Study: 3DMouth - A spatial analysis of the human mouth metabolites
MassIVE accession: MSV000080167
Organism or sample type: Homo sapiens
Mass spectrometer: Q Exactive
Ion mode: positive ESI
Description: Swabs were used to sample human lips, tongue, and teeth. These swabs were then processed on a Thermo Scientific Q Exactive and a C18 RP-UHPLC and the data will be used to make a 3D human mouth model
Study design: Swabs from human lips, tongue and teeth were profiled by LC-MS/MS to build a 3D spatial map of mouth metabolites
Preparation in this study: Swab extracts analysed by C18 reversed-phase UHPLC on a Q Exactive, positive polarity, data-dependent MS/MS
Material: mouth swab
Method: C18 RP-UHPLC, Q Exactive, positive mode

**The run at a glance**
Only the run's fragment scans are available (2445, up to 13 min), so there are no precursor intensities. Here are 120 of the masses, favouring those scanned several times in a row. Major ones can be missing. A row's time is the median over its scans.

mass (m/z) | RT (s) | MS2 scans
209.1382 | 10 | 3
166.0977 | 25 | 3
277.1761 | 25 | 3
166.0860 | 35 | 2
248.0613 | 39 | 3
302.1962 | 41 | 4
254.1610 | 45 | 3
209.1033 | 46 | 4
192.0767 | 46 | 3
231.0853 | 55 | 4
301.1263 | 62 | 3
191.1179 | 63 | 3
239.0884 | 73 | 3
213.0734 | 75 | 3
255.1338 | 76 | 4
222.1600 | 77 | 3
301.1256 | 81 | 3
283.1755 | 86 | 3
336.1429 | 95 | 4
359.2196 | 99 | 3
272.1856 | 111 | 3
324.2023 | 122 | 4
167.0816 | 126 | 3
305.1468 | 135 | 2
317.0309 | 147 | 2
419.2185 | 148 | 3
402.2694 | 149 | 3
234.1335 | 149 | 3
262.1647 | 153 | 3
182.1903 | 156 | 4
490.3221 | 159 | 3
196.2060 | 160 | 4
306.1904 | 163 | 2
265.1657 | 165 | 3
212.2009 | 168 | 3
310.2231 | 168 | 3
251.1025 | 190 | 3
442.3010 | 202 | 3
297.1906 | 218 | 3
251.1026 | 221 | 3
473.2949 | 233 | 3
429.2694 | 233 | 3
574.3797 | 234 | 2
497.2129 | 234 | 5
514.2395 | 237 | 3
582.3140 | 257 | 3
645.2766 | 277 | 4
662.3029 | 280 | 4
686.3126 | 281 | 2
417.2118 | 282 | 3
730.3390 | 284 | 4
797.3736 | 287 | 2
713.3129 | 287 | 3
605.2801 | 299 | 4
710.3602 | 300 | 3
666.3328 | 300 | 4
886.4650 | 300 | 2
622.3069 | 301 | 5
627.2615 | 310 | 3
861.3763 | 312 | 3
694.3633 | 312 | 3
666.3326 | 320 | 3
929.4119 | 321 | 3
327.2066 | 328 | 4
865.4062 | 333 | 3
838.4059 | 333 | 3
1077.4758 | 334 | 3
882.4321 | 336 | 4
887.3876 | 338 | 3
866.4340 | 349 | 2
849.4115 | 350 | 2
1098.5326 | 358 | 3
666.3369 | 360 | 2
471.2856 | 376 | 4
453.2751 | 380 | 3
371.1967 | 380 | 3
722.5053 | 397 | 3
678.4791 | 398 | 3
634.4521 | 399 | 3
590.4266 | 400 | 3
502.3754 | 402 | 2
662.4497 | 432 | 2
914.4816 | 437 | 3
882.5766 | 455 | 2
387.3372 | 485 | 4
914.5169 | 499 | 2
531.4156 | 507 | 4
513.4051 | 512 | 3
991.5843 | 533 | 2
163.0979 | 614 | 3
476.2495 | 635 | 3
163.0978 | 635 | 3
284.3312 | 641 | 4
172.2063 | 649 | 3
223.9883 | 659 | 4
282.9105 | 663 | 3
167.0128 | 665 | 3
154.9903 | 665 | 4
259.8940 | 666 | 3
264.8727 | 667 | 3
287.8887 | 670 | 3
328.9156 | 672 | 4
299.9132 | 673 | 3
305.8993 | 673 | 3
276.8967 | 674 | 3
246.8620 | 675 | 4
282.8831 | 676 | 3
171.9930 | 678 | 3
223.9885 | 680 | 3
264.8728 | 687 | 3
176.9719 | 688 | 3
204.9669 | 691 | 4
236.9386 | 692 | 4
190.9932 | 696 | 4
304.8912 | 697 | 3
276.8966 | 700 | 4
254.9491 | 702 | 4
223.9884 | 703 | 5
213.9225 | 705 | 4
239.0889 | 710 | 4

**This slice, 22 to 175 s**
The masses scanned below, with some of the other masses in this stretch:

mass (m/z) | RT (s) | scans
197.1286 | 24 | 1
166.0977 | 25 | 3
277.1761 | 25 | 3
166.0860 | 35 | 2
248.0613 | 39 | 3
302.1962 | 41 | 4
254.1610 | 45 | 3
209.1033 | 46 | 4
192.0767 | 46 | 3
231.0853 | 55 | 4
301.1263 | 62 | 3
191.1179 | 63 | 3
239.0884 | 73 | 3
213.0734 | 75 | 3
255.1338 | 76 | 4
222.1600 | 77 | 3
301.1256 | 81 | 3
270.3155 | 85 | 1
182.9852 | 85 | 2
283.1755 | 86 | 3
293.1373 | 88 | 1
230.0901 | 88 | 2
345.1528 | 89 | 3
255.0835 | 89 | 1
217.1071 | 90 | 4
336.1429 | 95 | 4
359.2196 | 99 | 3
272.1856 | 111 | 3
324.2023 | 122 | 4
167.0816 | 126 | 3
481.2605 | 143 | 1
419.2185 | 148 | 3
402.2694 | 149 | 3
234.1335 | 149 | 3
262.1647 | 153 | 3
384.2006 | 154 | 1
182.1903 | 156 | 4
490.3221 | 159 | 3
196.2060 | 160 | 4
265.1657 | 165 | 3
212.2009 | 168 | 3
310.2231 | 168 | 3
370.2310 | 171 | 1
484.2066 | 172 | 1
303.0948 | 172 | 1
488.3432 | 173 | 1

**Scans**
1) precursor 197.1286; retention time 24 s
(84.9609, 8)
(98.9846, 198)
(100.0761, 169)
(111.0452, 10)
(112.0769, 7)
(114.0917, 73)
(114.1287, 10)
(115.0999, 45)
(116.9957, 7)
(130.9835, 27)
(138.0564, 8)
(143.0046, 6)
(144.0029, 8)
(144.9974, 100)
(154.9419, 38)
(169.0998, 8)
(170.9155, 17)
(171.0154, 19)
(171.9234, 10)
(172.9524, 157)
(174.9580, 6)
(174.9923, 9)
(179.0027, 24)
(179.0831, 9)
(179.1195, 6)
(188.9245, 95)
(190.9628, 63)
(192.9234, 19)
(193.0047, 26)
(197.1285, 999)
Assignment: Tentative composition C10H17N2O2+.

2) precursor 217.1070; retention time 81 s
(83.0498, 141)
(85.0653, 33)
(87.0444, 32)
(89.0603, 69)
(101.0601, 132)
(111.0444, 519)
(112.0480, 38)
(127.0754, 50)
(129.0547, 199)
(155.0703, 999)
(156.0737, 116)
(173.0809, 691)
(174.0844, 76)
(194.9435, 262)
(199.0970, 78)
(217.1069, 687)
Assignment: Tentative composition C10H17O5+.
Fragment ions:
- 217.1069 C10H17O5+ precursor
- 199.0970 C10H15O4+ loss of H2O
- 129.0547 C6H9O3+ loss of C4H8O2
- 127.0754 C7H11O2+ loss of C3H6O3
- 111.0444 C6H7O2+
- 101.0601 C5H9O2+
- 89.0603 C4H9O2+
- 83.0498 C5H7O+

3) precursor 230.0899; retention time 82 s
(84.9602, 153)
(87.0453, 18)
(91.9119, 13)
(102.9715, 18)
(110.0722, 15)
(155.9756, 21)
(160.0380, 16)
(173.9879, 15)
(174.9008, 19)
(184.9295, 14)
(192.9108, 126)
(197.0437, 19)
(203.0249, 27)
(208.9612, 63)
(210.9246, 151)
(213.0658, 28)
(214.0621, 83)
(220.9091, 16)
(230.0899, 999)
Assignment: The ion is C10H13N3NaO2+. This ion alone may not settle the call.

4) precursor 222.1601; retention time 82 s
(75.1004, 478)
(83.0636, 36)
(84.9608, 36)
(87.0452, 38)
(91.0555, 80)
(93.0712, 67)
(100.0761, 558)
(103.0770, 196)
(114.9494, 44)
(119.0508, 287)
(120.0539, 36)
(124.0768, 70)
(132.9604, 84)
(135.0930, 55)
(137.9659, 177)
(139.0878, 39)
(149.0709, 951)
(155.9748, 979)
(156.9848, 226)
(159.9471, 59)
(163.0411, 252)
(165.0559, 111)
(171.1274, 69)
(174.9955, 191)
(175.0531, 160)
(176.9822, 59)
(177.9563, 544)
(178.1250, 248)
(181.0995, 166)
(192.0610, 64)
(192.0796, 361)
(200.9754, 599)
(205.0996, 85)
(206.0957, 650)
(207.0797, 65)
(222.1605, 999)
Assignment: C12H20N3O+; most likely C12H19N3O as [M+H]+. No structure assigned. Some main peaks are unassigned, so the spectrum may be mixed.

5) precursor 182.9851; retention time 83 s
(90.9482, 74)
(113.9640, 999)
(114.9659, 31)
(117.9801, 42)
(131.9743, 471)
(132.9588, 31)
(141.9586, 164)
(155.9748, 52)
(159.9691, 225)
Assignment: Reads as inorganic or metal-containing ion.

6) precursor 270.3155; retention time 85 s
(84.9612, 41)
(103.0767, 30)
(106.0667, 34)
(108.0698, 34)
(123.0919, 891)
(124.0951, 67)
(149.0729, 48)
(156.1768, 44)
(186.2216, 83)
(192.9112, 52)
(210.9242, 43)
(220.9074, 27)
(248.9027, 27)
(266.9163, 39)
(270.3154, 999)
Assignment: Tentative composition C18H40N+. A better scan would help confirm this.

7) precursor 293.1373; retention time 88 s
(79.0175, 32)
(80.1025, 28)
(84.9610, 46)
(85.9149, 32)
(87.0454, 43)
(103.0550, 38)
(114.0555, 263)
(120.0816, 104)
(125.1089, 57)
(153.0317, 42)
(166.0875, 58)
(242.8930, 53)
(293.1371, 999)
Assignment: C15H18N4NaO+; most likely C15H18N4O as [M+Na]+. No structure assigned. Class: Benzene and substituted derivatives. This ion alone may not settle the call.
Fragment ions:
- 293.1371 C15H18N4NaO+ precursor
- 153.0317 C9H6NaO+
- 125.1089 C7H13N2+
- 120.0816 C8H10N+
- 103.0550 C8H7+
- 79.0175 C5H3O+

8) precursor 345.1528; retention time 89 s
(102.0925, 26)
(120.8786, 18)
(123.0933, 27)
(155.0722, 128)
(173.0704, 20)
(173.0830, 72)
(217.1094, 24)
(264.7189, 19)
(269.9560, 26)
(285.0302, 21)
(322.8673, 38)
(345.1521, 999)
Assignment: Tentative composition C14H26NaO8+. This ion alone may not settle the call.
Fragment ions:
- 345.1521 C14H26NaO8+ precursor
- 217.1094 C10H17O5+

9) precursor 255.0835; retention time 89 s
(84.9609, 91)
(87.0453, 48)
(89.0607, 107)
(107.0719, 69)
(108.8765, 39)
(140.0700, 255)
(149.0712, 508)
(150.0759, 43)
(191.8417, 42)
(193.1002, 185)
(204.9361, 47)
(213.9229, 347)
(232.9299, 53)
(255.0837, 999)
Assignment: Tentative composition C10H16NaO6+. This ion alone may not settle the call.

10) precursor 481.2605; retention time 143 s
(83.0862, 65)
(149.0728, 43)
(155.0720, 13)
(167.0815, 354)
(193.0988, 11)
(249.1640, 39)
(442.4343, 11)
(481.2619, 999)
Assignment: The ion is C20H42NaO11+. This ion alone may not settle the call.

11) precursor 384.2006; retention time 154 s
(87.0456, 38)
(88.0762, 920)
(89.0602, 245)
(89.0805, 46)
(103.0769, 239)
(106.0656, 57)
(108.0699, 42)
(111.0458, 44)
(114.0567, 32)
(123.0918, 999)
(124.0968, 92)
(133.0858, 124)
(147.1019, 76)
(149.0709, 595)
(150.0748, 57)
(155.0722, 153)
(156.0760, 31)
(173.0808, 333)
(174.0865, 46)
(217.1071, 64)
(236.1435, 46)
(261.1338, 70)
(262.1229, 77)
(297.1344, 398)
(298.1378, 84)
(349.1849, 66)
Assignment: Tentative composition C19H30NO7+. This ion alone may not settle the call.
Fragment ions:
- 297.1344 C15H21O6+ loss of C4H9NO
- 261.1338 C12H21O6+
- 236.1435 C17H18N+
- 217.1071 C10H17O5+
- 147.1019 C7H15O3+
- 111.0458 C6H7O2+
- 106.0656 C7H8N+
- 103.0769 C5H11O2+
- 89.0602 C4H9O2+
- 88.0762 C4H10NO+

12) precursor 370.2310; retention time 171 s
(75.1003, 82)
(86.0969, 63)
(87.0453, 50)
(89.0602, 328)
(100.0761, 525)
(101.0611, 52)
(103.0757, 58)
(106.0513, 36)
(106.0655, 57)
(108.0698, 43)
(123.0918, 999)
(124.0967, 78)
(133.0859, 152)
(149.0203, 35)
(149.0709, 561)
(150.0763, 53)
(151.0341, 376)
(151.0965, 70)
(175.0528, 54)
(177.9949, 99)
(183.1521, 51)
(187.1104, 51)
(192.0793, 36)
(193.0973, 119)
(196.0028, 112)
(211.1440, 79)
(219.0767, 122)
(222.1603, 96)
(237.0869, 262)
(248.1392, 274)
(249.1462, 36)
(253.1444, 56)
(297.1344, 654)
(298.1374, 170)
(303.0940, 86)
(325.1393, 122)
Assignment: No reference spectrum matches. Formula: undetermined. Low-mass fragments fit 89.0602 C4H9O2+, 86.0969 C5H12N+.

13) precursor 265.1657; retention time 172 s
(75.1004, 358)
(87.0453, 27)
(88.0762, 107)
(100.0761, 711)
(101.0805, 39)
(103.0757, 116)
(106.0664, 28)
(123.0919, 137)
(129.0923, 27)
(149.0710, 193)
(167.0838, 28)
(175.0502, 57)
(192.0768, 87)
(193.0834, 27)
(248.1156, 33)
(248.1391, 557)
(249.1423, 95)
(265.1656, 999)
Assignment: C13H21N4O2+; most likely C13H20N4O2 as [M+H]+. No structure assigned.
Fragment ions:
- 265.1656 C13H21N4O2+ precursor
- 248.1391 C13H18N3O2+ loss of NH3
- 192.0768 C9H10N3O2+ loss of C4H11N
- 149.0710 C8H9N2O+
- 123.0919 C7H11N2+
- 103.0757 C5H11O2+
- 100.0761 C5H10NO+
- 88.0762 C4H10NO+

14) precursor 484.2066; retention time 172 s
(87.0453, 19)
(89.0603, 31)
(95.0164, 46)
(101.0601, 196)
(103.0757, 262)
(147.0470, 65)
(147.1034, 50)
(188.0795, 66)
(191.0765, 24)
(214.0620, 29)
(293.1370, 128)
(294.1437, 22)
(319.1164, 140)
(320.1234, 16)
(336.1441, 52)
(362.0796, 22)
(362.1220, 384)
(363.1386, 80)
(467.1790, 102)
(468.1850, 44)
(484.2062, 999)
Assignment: Tentative composition C24H27N7NaO3+.
Fragment ions:
- 484.2062 C24H27N7NaO3+ precursor
- 467.1790 C24H24N6NaO3+ loss of NH3
- 363.1386 C22H15N6+
- 319.1164 C16H16N4NaO2+
- 294.1437 C13H17N7Na+
- 147.1034 C7H15O3+
- 103.0757 C5H11O2+
- 101.0601 C5H9O2+
- 87.0453 C4H7O2+

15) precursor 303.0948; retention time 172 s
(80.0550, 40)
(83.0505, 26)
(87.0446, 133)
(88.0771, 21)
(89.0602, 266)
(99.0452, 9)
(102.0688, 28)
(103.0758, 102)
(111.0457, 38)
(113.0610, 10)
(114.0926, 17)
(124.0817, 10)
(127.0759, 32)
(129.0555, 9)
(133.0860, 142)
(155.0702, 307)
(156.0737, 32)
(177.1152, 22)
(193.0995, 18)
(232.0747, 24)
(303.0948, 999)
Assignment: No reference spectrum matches. Formula: undetermined. Low-mass fragments fit 111.0457 C6H7O2+, 89.0602 C4H9O2+, 88.0771 C4H10NO+, 87.0446 C4H7O2+.

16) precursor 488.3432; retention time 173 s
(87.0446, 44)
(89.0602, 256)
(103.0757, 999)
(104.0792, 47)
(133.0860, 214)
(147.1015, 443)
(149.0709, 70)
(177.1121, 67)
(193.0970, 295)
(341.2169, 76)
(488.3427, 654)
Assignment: The ion is C22H50NO10+. Class: Organooxygen compounds. A better scan would help confirm this.
Fragment ions:
- 488.3427 C22H50NO10+ precursor
- 341.2169 C15H33O8+
- 177.1121 C8H17O4+
- 147.1015 C7H15O3+
- 103.0757 C5H11O2+
- 89.0602 C4H9O2+
- 87.0446 C4H7O2+

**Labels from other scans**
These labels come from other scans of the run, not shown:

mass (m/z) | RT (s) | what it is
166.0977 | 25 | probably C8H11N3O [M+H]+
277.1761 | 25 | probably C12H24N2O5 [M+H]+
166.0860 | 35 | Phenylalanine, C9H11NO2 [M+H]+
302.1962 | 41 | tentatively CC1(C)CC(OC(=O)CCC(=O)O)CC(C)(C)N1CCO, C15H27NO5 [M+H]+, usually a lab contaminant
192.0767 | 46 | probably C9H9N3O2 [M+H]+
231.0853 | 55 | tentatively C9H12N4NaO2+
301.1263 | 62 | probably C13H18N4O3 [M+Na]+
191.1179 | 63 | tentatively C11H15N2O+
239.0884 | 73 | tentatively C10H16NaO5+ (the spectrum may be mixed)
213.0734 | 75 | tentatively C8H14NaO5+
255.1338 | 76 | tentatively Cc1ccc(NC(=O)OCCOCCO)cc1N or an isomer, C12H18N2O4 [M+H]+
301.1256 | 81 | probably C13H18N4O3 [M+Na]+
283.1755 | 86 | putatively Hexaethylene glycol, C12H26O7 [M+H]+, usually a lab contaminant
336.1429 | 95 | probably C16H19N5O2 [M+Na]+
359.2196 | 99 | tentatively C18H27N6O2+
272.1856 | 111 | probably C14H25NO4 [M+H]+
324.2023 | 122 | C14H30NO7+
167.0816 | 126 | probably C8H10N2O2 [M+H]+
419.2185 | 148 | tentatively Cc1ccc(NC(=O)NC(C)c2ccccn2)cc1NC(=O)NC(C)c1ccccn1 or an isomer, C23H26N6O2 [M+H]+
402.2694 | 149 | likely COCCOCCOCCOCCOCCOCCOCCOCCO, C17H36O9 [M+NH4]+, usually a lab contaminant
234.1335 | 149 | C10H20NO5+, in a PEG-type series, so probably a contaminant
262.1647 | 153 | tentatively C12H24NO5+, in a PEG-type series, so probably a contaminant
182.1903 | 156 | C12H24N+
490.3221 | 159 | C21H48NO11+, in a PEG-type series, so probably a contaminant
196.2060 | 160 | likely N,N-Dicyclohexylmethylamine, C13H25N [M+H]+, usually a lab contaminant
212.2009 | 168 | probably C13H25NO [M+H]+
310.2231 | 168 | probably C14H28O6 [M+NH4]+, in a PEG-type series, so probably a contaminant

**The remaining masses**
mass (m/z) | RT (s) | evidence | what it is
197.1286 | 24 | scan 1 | tentatively C10H17N2O2+
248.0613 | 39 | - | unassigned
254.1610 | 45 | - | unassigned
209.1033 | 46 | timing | probably [M+NH4]+ of the molecule that gives 192.0767 (C9H9N3O2)
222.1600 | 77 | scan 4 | probably C12H19N3O [M+H]+ (the spectrum may be mixed)
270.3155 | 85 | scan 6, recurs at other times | tentatively C18H40N+ (perhaps background, or a peak's tail)
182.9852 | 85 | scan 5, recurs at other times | probably an inorganic or metal-containing ion (perhaps background, or a peak's tail)
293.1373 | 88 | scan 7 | probably C15H18N4O [M+Na]+
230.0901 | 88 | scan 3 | probably C10H13N3NaO2+
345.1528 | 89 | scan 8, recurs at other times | tentatively C14H26NaO8+ (perhaps background, or a peak's tail)
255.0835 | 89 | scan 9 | tentatively C10H16NaO6+
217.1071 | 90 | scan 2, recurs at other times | tentatively C10H17O5+ (perhaps background, or a peak's tail)
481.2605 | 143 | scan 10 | probably C20H42NaO11+
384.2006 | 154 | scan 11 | tentatively C19H30NO7+
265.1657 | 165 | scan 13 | probably C13H20N4O2 [M+H]+
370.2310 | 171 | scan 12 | unassigned
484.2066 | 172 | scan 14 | tentatively C24H27N7NaO3+
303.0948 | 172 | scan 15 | unassigned
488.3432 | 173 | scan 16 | probably C22H50NO10+, in a PEG-type series, so probably a contaminant

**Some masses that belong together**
- At 46 s, 2 masses probably come from one molecule, C9H9N3O2: 192.0767 [M+H]+ and 209.1033 [M+NH4]+.